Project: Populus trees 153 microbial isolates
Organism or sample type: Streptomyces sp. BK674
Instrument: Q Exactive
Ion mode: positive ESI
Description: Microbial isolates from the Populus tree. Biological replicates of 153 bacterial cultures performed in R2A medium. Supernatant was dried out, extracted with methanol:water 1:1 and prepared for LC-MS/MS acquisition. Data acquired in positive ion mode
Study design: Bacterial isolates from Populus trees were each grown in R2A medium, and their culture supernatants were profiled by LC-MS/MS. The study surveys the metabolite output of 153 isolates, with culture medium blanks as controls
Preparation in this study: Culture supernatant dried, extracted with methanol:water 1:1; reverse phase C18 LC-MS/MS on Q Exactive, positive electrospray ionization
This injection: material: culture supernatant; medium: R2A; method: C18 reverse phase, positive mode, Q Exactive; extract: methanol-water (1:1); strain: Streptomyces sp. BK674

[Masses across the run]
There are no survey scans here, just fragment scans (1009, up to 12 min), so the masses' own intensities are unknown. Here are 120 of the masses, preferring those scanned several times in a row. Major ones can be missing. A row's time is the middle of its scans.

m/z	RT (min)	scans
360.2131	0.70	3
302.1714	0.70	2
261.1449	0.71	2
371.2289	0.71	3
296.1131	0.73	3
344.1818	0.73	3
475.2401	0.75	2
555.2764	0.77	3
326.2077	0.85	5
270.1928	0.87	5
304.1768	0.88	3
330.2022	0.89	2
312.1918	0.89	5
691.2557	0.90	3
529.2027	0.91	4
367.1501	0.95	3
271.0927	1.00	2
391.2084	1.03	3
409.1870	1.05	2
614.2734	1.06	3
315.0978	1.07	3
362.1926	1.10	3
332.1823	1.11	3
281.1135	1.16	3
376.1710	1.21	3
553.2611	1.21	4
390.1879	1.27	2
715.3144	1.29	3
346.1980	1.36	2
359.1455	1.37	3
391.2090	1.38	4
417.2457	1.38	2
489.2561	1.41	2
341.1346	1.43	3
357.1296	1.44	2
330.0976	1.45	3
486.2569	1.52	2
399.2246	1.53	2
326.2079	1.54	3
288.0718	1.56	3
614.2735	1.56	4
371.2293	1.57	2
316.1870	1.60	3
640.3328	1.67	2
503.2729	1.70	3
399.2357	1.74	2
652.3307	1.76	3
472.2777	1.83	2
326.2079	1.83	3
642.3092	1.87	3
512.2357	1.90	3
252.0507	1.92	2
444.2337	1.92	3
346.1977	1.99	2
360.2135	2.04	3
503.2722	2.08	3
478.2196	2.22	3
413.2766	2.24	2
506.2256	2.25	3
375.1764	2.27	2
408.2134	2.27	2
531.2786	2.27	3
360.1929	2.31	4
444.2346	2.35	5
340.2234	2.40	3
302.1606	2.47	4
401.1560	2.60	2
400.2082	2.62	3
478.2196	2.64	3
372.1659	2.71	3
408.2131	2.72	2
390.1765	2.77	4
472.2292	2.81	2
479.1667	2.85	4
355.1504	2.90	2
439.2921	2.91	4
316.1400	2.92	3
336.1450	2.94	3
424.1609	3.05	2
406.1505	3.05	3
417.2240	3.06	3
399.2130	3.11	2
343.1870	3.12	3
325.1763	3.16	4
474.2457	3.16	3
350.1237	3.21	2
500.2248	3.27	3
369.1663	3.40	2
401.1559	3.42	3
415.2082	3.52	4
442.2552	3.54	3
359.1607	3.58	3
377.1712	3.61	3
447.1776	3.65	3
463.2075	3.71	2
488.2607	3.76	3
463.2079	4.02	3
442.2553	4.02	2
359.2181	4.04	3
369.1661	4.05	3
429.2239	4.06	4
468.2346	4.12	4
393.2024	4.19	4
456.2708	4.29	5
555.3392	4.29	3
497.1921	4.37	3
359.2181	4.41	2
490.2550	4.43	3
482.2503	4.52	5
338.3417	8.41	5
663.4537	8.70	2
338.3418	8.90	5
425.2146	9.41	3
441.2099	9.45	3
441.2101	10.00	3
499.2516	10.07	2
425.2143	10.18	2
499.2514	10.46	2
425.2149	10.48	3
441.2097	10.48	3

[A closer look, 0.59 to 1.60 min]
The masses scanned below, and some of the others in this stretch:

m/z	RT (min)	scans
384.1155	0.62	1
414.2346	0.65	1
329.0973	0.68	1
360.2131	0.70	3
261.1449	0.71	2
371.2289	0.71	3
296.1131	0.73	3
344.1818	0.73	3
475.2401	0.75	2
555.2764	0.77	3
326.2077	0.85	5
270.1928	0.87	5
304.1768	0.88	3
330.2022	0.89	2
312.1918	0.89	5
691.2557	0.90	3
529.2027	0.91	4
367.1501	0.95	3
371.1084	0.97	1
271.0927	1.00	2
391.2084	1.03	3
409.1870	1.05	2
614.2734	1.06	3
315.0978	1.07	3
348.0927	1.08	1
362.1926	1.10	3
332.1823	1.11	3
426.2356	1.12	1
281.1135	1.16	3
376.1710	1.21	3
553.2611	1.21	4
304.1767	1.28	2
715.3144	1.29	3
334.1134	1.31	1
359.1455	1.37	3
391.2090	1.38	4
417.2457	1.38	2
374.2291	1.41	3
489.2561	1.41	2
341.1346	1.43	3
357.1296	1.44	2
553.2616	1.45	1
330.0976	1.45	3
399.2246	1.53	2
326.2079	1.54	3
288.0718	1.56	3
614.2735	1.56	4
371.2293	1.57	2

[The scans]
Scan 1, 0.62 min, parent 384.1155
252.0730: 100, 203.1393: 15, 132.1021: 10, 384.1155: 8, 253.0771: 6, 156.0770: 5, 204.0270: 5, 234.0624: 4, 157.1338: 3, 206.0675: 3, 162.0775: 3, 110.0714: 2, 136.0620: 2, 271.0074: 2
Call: [M+H]+ of C14H17N5O8. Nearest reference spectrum S-N6-succinyladenosine, C1(O)C(O)C(CO)OC1n1cnc2c(NC(CC(=O)O)C(=O)O)ncnc21; the fit is partial, so an isomer is as likely. Class: Purine nucleosides.
Annotated peaks:
  384.1155 C14H18N5O8+ precursor
  252.0730 C9H10N5O4+
  234.0624 C9H8N5O3+
  206.0675 C8H8N5O2+
  162.0775 C7H8N5+
  136.0620 C5H6N5+

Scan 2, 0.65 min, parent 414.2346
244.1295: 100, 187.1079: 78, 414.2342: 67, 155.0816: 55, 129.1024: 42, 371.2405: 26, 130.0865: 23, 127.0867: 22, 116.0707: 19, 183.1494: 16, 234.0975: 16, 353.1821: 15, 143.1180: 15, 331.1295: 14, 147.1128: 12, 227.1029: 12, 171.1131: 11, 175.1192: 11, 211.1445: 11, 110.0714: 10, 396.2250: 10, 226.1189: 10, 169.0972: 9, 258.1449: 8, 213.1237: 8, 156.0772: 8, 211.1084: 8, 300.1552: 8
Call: C18H32N5O6+; most likely C18H31N5O6 as [M+H]+. No structure assigned.
Annotated peaks:
  414.2342 C18H32N5O6+ precursor
  396.2250 C18H30N5O5+ (loss of H2O)
  353.1821 C16H25N4O5+ (loss of C2H7NO)
  300.1552 C13H22N3O5+
  258.1449 C11H20N3O4+
  244.1295 C10H18N3O4+
  234.0975 C9H16NO6+
  227.1029 C10H15N2O4+
  226.1189 C10H16N3O3+
  213.1237 C10H17N2O3+
  211.1445 C11H19N2O2+
  211.1084 C10H15N2O3+
  187.1079 C8H15N2O3+
  183.1494 C10H19N2O+
  175.1192 C6H15N4O2+
  171.1131 C8H15N2O2+
  169.0972 C8H13N2O2+
  156.0772 C6H10N3O2+
  155.0816 C7H11N2O2+
  147.1128 C6H15N2O2+
  143.1180 C7H15N2O+
  130.0865 C6H12NO2+
  127.0867 C6H11N2O+
  116.0707 C5H10NO2+
  110.0714 C5H8N3+

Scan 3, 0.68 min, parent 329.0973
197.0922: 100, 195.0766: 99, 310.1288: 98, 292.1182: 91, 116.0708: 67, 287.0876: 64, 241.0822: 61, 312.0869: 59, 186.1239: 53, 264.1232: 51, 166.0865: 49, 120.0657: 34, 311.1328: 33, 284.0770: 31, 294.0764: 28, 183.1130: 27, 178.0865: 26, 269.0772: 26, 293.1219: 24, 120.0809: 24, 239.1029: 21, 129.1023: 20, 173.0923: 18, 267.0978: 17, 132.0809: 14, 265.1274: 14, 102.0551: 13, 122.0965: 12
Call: Ion formula probably C13H17N2O8+. Another ion of the same compound would help confirm this.
Annotated peaks:
  287.0876 C11H15N2O7+ (loss of C2H2O)
  284.0770 C12H14NO7+ (loss of CH3NO)
  269.0772 C11H13N2O6+ (loss of C2H4O2)
  267.0978 C12H15N2O5+ (loss of CH2O3)
  241.0822 C10H13N2O5+ (loss of C3H4O3)
  239.1029 C11H15N2O4+ (loss of C2H2O4)
  197.0922 C9H13N2O3+
  195.0766 C9H11N2O3+
  183.1130 C9H15N2O2+
  178.0865 C10H12NO2+
  173.0923 C7H13N2O3+
  166.0865 C9H12NO2+
  132.0809 C9H10N+
  122.0965 C8H12N+
  116.0708 C5H10NO2+
  102.0551 C4H8NO2+

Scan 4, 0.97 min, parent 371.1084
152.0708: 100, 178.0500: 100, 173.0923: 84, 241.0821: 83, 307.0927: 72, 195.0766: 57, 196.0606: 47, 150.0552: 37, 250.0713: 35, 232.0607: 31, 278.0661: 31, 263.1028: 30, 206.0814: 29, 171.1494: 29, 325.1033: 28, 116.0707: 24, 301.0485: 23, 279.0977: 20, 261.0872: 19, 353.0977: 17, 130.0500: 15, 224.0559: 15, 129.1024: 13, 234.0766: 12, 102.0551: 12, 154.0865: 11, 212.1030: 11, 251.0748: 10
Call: C15H19N2O9+; most likely C15H18N2O9 as [M+H]+. No structure assigned.
Annotated peaks:
  353.0977 C15H17N2O8+ (loss of H2O)
  325.1033 C14H17N2O7+ (loss of CH2O2)
  307.0927 C14H15N2O6+ (loss of CH2O2 + H2O)
  279.0977 C13H15N2O5+ (loss of C2H4O4)
  278.0661 C13H12NO6+ (loss of C2H7NO3)
  263.1028 C13H15N2O4+
  261.0872 C13H13N2O4+
  250.0713 C12H12NO5+
  241.0821 C10H13N2O5+
  234.0766 C12H12NO4+
  232.0607 C12H10NO4+
  224.0559 C10H10NO5+
  206.0814 C11H12NO3+
  196.0606 C9H10NO4+
  195.0766 C9H11N2O3+
  178.0500 C9H8NO3+
  173.0923 C7H13N2O3+
  154.0865 C8H12NO2+
  152.0708 C8H10NO2+
  150.0552 C8H8NO2+
  130.0500 C5H8NO3+
  116.0707 C5H10NO2+
  102.0551 C4H8NO2+

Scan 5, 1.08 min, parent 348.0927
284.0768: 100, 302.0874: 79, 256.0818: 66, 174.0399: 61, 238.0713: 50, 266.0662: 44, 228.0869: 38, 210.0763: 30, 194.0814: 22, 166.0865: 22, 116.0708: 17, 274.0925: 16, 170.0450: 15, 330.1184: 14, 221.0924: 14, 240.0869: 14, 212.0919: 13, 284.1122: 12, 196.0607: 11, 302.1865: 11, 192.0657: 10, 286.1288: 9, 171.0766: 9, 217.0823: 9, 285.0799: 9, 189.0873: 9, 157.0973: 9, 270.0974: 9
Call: Ion formula probably C13H18NO10+.
Annotated peaks:
  302.0874 C12H16NO8+ (loss of CH2O2)
  284.0768 C12H14NO7+ (loss of CH2O2 + H2O)
  274.0925 C11H16NO7+ (loss of C2H2O3)
  270.0974 C12H16NO6+ (loss of CH2O4)
  266.0662 C12H12NO6+
  256.0818 C11H14NO6+ (loss of C2H4O4)
  240.0869 C11H14NO5+
  238.0713 C11H12NO5+
  228.0869 C10H14NO5+
  212.0919 C10H14NO4+
  210.0763 C10H12NO4+
  196.0607 C9H10NO4+
  194.0814 C10H12NO3+
  192.0657 C10H10NO3+
  174.0399 C6H8NO5+
  170.0450 C7H8NO4+
  166.0865 C9H12NO2+
  116.0708 C5H10NO2+

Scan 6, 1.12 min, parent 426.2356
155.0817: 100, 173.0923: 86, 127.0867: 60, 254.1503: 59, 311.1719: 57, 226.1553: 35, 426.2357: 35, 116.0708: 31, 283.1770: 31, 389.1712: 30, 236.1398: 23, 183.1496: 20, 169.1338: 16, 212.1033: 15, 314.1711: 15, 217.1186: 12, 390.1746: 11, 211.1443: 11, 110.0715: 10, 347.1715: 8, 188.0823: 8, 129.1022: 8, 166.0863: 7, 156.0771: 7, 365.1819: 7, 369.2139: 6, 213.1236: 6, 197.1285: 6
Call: Likely CC(C)C(NC(=O)C1CCCN1C(=O)CN)C(=O)NCC(=O)N1CCCC1C(=O)O or a close isomer (C19H31N5O6, [M+H]+). Likely class: Polypeptides.
Annotated peaks:
  426.2357 C19H32N5O6+ precursor
  369.2139 C17H29N4O5+ (loss of C2H3NO)
  365.1819 C17H25N4O5+ (loss of C2H7NO)
  347.1715 C17H23N4O4+
  314.1711 C14H24N3O5+
  311.1719 C14H23N4O4+
  283.1770 C13H23N4O3+
  254.1503 C12H20N3O3+
  236.1398 C12H18N3O2+
  226.1553 C11H20N3O2+
  217.1186 C9H17N2O4+
  213.1236 C10H17N2O3+
  212.1033 C9H14N3O3+
  211.1443 C11H19N2O2+
  197.1285 C10H17N2O2+
  188.0823 C10H10N3O+
  183.1496 C10H19N2O+
  173.0923 C7H13N2O3+
  169.1338 C9H17N2O+
  166.0863 C9H12NO2+
  156.0771 C6H10N3O2+
  155.0817 C7H11N2O2+
  127.0867 C6H11N2O+
  116.0708 C5H10NO2+
  110.0715 C5H8N3+

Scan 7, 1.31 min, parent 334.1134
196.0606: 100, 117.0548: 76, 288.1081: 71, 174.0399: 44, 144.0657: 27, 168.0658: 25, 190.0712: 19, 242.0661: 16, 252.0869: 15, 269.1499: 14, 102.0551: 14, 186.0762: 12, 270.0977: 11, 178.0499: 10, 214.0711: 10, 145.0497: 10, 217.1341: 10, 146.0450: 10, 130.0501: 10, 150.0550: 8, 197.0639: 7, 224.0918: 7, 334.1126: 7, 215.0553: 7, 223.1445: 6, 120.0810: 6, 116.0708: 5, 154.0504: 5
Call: Ion formula C13H20NO9+; adduct and structure open. Likely class: Carboxylic acids and derivatives.
Annotated peaks:
  334.1126 C13H20NO9+ precursor
  288.1081 C12H18NO7+ (loss of CH2O2)
  270.0977 C12H16NO6+ (loss of CH2O2 + H2O)
  252.0869 C12H14NO5+
  242.0661 C10H12NO6+ (loss of C3H8O3)
  224.0918 C11H14NO4+
  215.0553 C9H11O6+
  214.0711 C9H12NO5+
  196.0606 C9H10NO4+
  190.0712 C7H12NO5+
  186.0762 C8H12NO4+
  178.0499 C9H8NO3+
  174.0399 C6H8NO5+
  168.0658 C8H10NO3+
  154.0504 C7H8NO3+
  150.0550 C8H8NO2+
  146.0450 C5H8NO4+
  145.0497 C6H9O4+
  144.0657 C6H10NO3+
  130.0501 C5H8NO3+
  117.0548 C5H9O3+
  116.0708 C5H10NO2+
  102.0551 C4H8NO2+

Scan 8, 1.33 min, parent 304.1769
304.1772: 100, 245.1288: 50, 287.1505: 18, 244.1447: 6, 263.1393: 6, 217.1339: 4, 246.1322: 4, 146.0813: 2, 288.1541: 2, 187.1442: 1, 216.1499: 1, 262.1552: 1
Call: C15H22N5O2+; most likely C15H21N5O2 as [M+H]+. No structure assigned.
Possible structures for C15H21N5O2 [M+H]+ (probability):
  N=C(N)NCCCC1NC(=O)C(Cc2ccccc2)NC1=O (46%)
  none of these (54%)
Annotated peaks:
  304.1772 C15H22N5O2+ precursor
  287.1505 C15H19N4O2+ (loss of NH3)
  245.1288 C14H17N2O2+ (loss of CH5N3)
  244.1447 C14H18N3O+ (loss of CH4N2O)
  217.1339 C13H17N2O+ (loss of C2H5N3O)

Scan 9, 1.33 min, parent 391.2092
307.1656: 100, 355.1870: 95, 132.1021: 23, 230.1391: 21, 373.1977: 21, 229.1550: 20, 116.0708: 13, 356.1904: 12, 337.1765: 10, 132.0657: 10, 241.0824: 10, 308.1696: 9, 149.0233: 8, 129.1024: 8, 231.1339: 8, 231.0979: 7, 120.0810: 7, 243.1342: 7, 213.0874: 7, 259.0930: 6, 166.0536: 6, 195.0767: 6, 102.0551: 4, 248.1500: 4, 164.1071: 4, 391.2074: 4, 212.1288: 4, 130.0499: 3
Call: Ion formula probably C17H31N2O8+.
Annotated peaks:
  391.2074 C17H31N2O8+ precursor
  373.1977 C17H29N2O7+ (loss of H2O)
  355.1870 C17H27N2O6+ (loss of 2 H2O)
  337.1765 C17H25N2O5+ (loss of 3 H2O)
  307.1656 C16H23N2O4+
  259.0930 C10H15N2O6+
  243.1342 C11H19N2O4+
  231.1339 C10H19N2O4+
  231.0979 C9H15N2O5+
  230.1391 C11H20NO4+
  229.1550 C11H21N2O3+
  213.0874 C9H13N2O4+
  195.0767 C9H11N2O3+
  149.0233 C8H5O3+
  132.1021 C6H14NO2+
  132.0657 C5H10NO3+
  116.0708 C5H10NO2+
  102.0551 C4H8NO2+

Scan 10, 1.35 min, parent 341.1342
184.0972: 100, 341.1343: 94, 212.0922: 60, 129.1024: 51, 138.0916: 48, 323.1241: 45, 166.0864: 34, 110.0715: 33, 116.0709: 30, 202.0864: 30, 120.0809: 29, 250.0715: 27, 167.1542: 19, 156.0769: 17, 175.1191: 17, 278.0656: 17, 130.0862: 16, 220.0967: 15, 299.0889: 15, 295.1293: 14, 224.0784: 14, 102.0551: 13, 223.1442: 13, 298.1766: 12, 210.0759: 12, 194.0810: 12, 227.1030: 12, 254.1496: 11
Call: Ion formula C15H21N2O7+; adduct and structure open.
Annotated peaks:
  341.1343 C15H21N2O7+ precursor
  323.1241 C15H19N2O6+ (loss of H2O)
  299.0889 C12H15N2O7+ (loss of C3H6)
  295.1293 C14H19N2O5+ (loss of CH2O2)
  278.0656 C13H12NO6+
  250.0715 C12H12NO5+ (loss of C3H9NO2)
  227.1030 C10H15N2O4+
  223.1442 C12H19N2O2+
  220.0967 C12H14NO3+
  212.0922 C10H14NO4+
  210.0759 C10H12NO4+
  202.0864 C12H12NO2+
  194.0810 C10H12NO3+
  184.0972 C9H14NO3+
  166.0864 C9H12NO2+
  138.0916 C8H12NO+
  130.0862 C6H12NO2+
  116.0709 C5H10NO2+
  102.0551 C4H8NO2+

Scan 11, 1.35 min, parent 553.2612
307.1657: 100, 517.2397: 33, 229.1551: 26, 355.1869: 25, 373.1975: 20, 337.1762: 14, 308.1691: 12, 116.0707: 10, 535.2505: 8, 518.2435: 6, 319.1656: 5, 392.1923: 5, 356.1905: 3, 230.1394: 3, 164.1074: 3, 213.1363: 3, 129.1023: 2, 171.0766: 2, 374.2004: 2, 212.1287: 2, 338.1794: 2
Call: Ion formula probably C23H41N2O13+.

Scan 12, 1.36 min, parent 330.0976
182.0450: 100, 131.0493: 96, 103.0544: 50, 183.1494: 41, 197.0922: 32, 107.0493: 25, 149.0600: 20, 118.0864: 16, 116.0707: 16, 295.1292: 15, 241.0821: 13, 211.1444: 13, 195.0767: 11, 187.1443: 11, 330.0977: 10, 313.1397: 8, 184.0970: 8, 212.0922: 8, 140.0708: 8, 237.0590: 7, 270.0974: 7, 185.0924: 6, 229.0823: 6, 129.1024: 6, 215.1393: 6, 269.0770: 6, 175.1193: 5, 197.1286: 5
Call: Ion formula probably C17H16NO6+.
Annotated peaks:
  330.0977 C17H16NO6+ precursor
  182.0450 C8H8NO4+
  149.0600 C9H9O2+
  140.0708 C7H10NO2+
  131.0493 C9H7O+
  116.0707 C5H10NO2+
  107.0493 C7H7O+
  103.0544 C8H7+

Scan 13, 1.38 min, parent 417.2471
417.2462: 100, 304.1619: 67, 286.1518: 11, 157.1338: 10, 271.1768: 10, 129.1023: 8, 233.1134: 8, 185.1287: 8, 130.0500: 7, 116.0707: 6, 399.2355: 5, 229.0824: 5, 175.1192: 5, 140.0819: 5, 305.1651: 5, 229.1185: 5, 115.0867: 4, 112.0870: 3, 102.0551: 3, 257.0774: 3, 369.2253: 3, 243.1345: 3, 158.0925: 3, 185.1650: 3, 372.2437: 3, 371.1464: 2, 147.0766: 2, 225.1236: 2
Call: Ion formula probably C17H33N6O6+.
Annotated peaks:
  417.2462 C17H33N6O6+ precursor
  399.2355 C17H31N6O5+ (loss of H2O)
  369.2253 C16H29N6O4+ (loss of CH4O2)
  304.1619 C11H22N5O5+
  286.1518 C11H20N5O4+
  271.1768 C12H23N4O3+
  257.0774 C10H13N2O6+
  243.1345 C11H19N2O4+
  233.1134 C9H17N2O5+
  229.1185 C10H17N2O4+
  229.0824 C9H13N2O5+
  185.1287 C9H17N2O2+
  175.1192 C6H15N4O2+
  158.0925 C6H12N3O2+
  157.1338 C8H17N2O+
  140.0819 C6H10N3O+
  130.0500 C5H8NO3+
  116.0707 C5H10NO2+
  115.0867 C5H11N2O+
  112.0870 C5H10N3+
  102.0551 C4H8NO2+

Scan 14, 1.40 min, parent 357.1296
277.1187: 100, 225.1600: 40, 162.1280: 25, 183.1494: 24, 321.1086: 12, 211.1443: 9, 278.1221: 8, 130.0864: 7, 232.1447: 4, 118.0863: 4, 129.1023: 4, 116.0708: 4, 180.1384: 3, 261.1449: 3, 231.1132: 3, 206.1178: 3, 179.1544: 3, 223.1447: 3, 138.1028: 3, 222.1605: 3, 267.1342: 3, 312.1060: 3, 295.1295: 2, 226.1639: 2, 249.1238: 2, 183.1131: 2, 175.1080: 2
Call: Losses from the precursor: 2 H2O to 321.1086. Candidate ion formulas, none certain: C15H21N2O8+, score 0.67. Top candidate: [M+H]+ of C15H20N2O8. Assuming C15H21N2O8+: fragment formulas: 321.1086 C15H17N2O6+, 277.1187 C14H17N2O4+, 225.1600 C12H21N2O2+, 211.1443 C11H19N2O2+, 162.1280 C11H16N+, 130.0864 C6H12NO2+, 118.0863 C5H12NO2+.

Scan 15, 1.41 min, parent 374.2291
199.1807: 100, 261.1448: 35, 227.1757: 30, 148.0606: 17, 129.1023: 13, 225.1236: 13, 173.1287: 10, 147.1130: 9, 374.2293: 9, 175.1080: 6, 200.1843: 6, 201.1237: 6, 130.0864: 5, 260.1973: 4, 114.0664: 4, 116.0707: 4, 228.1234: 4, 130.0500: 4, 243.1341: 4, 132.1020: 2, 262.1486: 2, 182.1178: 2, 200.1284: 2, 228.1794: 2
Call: C17H32N3O6+; most likely C17H31N3O6 as [M+H]+. No structure assigned.
Possible structures for C17H31N3O6 [M+H]+ (probability):
  Leu-Leu-Glu, CC(C)CC(N)C(=O)NC(CC(C)C)C(=O)NC(CCC(=O)O)C(=O)O (15%)
  Ile-Ile-Glu, CCC(C)C(N)C(=O)NC(C(=O)NC(CCC(=O)O)C(=O)O)C(C)CC (6%)
  Ile-Leu-Glu, CCC(C)C(N)C(=O)NC(CC(C)C)C(=O)NC(CCC(=O)O)C(=O)O (4%)
  Leu-Ile-Glu, CCC(C)C(NC(=O)C(N)CC(C)C)C(=O)NC(CCC(=O)O)C(=O)O (3%)
  none of these (72%)
Annotated peaks:
  374.2293 C17H32N3O6+ precursor
  261.1448 C11H21N2O5+
  227.1757 C12H23N2O2+
  225.1236 C11H17N2O3+
  201.1237 C9H17N2O3+
  199.1807 C11H23N2O+
  175.1080 C7H15N2O3+
  173.1287 C8H17N2O2+
  148.0606 C5H10NO4+
  147.1130 C6H15N2O2+
  130.0864 C6H12NO2+

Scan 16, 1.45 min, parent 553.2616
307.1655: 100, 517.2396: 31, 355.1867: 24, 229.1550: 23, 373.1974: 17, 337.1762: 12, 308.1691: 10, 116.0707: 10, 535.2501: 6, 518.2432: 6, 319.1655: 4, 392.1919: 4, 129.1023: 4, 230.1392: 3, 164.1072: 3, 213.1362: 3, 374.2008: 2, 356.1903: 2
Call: Ion formula probably C23H41N2O13+.

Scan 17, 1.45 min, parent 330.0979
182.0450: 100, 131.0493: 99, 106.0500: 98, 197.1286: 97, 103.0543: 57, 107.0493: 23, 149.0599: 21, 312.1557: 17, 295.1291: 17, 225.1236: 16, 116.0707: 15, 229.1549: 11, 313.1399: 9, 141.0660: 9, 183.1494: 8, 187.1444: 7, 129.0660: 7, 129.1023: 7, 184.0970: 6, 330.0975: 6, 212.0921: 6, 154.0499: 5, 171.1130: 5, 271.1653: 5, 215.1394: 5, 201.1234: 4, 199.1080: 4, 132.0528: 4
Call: Ion formula probably C17H16NO6+.
Annotated peaks:
  330.0975 C17H16NO6+ precursor
  182.0450 C8H8NO4+
  154.0499 C7H8NO3+
  149.0599 C9H9O2+
  131.0493 C9H7O+
  116.0707 C5H10NO2+
  107.0493 C7H7O+
  106.0500 C3H8NO3+
  103.0543 C8H7+

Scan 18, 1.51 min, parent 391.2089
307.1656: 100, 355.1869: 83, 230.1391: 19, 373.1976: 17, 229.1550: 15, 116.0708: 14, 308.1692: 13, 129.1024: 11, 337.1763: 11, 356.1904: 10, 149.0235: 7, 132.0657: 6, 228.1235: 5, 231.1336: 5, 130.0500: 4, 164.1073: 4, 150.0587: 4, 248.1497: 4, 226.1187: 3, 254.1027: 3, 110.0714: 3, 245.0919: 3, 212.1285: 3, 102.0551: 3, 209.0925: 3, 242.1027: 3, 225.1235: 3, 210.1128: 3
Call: Ion formula probably C17H31N2O8+.
Annotated peaks:
  373.1976 C17H29N2O7+ (loss of H2O)
  355.1869 C17H27N2O6+ (loss of 2 H2O)
  337.1763 C17H25N2O5+ (loss of 3 H2O)
  307.1656 C16H23N2O4+
  231.1336 C10H19N2O4+
  230.1391 C11H20NO4+
  229.1550 C11H21N2O3+
  228.1235 C11H18NO4+
  149.0235 C8H5O3+
  132.0657 C5H10NO3+
  130.0500 C5H8NO3+
  116.0708 C5H10NO2+

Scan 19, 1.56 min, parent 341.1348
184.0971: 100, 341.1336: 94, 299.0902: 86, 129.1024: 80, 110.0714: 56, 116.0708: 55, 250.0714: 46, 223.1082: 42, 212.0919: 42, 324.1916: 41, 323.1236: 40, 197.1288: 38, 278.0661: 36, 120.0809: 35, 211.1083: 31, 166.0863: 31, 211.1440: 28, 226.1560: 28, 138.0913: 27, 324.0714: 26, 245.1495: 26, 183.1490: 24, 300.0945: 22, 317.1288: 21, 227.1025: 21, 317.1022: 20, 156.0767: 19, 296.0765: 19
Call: Ion formula probably C15H21N2O7+.
Possible structures for C15H20N2O7 [M+H]+ (probability):
  CCOC(=O)NC(=O)COC(=O)CN1C(=O)C2CCCCC2C1=O (16%)
  CC1CC(=O)N(OC(=O)CCCCCNC(=O)C=CC(=O)O)C1=O (3%)
  none of these (81%)
Annotated peaks:
  341.1336 C15H21N2O7+ precursor
  323.1236 C15H19N2O6+ (loss of H2O)
  296.0765 C13H14NO7+ (loss of C2H7N)
  278.0661 C13H12NO6+
  250.0714 C12H12NO5+ (loss of C3H9NO2)
  227.1025 C10H15N2O4+
  223.1082 C11H15N2O3+
  212.0919 C10H14NO4+
  211.1440 C11H19N2O2+
  211.1083 C10H15N2O3+
  197.1288 C10H17N2O2+
  184.0971 C9H14NO3+
  166.0863 C9H12NO2+
  138.0913 C8H12NO+
  116.0708 C5H10NO2+

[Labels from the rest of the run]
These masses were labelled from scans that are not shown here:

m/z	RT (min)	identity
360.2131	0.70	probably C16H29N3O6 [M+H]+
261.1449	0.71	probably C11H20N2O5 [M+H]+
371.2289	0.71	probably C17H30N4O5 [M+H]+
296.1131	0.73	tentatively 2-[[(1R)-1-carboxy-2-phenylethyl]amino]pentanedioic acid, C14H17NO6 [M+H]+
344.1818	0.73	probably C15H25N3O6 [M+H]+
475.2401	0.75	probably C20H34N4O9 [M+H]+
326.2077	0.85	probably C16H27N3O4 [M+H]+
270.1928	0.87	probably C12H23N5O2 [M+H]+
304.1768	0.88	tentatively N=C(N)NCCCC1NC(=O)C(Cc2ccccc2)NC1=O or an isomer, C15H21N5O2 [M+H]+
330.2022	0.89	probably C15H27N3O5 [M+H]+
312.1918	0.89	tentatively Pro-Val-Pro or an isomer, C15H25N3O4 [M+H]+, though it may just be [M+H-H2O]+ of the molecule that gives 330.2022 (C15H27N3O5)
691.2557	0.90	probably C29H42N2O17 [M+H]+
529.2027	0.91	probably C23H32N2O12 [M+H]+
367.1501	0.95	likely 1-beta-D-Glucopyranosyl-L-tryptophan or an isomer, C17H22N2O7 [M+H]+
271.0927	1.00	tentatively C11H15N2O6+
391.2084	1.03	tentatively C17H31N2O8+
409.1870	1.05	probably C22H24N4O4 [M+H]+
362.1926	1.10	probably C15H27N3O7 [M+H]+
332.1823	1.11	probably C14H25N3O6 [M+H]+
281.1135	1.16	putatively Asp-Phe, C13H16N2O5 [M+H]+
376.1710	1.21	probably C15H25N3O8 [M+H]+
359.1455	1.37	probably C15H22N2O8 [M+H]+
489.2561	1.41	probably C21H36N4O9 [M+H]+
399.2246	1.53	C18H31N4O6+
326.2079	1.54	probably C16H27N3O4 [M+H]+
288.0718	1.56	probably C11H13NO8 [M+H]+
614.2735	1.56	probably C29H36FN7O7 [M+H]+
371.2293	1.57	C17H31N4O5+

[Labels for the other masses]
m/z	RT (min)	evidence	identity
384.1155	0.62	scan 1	tentatively S-N6-succinyladenosine or an isomer, C14H17N5O8 [M+H]+
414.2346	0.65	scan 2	probably C18H31N5O6 [M+H]+
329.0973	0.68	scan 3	tentatively C13H17N2O8+
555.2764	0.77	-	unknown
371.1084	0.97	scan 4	probably C15H18N2O9 [M+H]+
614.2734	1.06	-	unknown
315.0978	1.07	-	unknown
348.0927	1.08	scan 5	tentatively C13H18NO10+
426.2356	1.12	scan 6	likely CC(C)C(NC(=O)C1CCCN1C(=O)CN)C(=O)NCC(=O)N1CCCC1C(=O)O or an isomer, C19H31N5O6 [M+H]+
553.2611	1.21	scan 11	tentatively C23H41N2O13+
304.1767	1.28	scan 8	probably C15H21N5O2 [M+H]+
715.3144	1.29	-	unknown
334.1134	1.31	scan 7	C13H20NO9+
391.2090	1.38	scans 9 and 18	tentatively C17H31N2O8+
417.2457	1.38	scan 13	tentatively C17H33N6O6+
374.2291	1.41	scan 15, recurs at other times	probably C17H31N3O6 [M+H]+ (perhaps background, or a peak's tail)
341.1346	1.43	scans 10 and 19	C15H21N2O7+
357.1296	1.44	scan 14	unknown
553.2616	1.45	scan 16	tentatively C23H41N2O13+
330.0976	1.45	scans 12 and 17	tentatively C17H16NO6+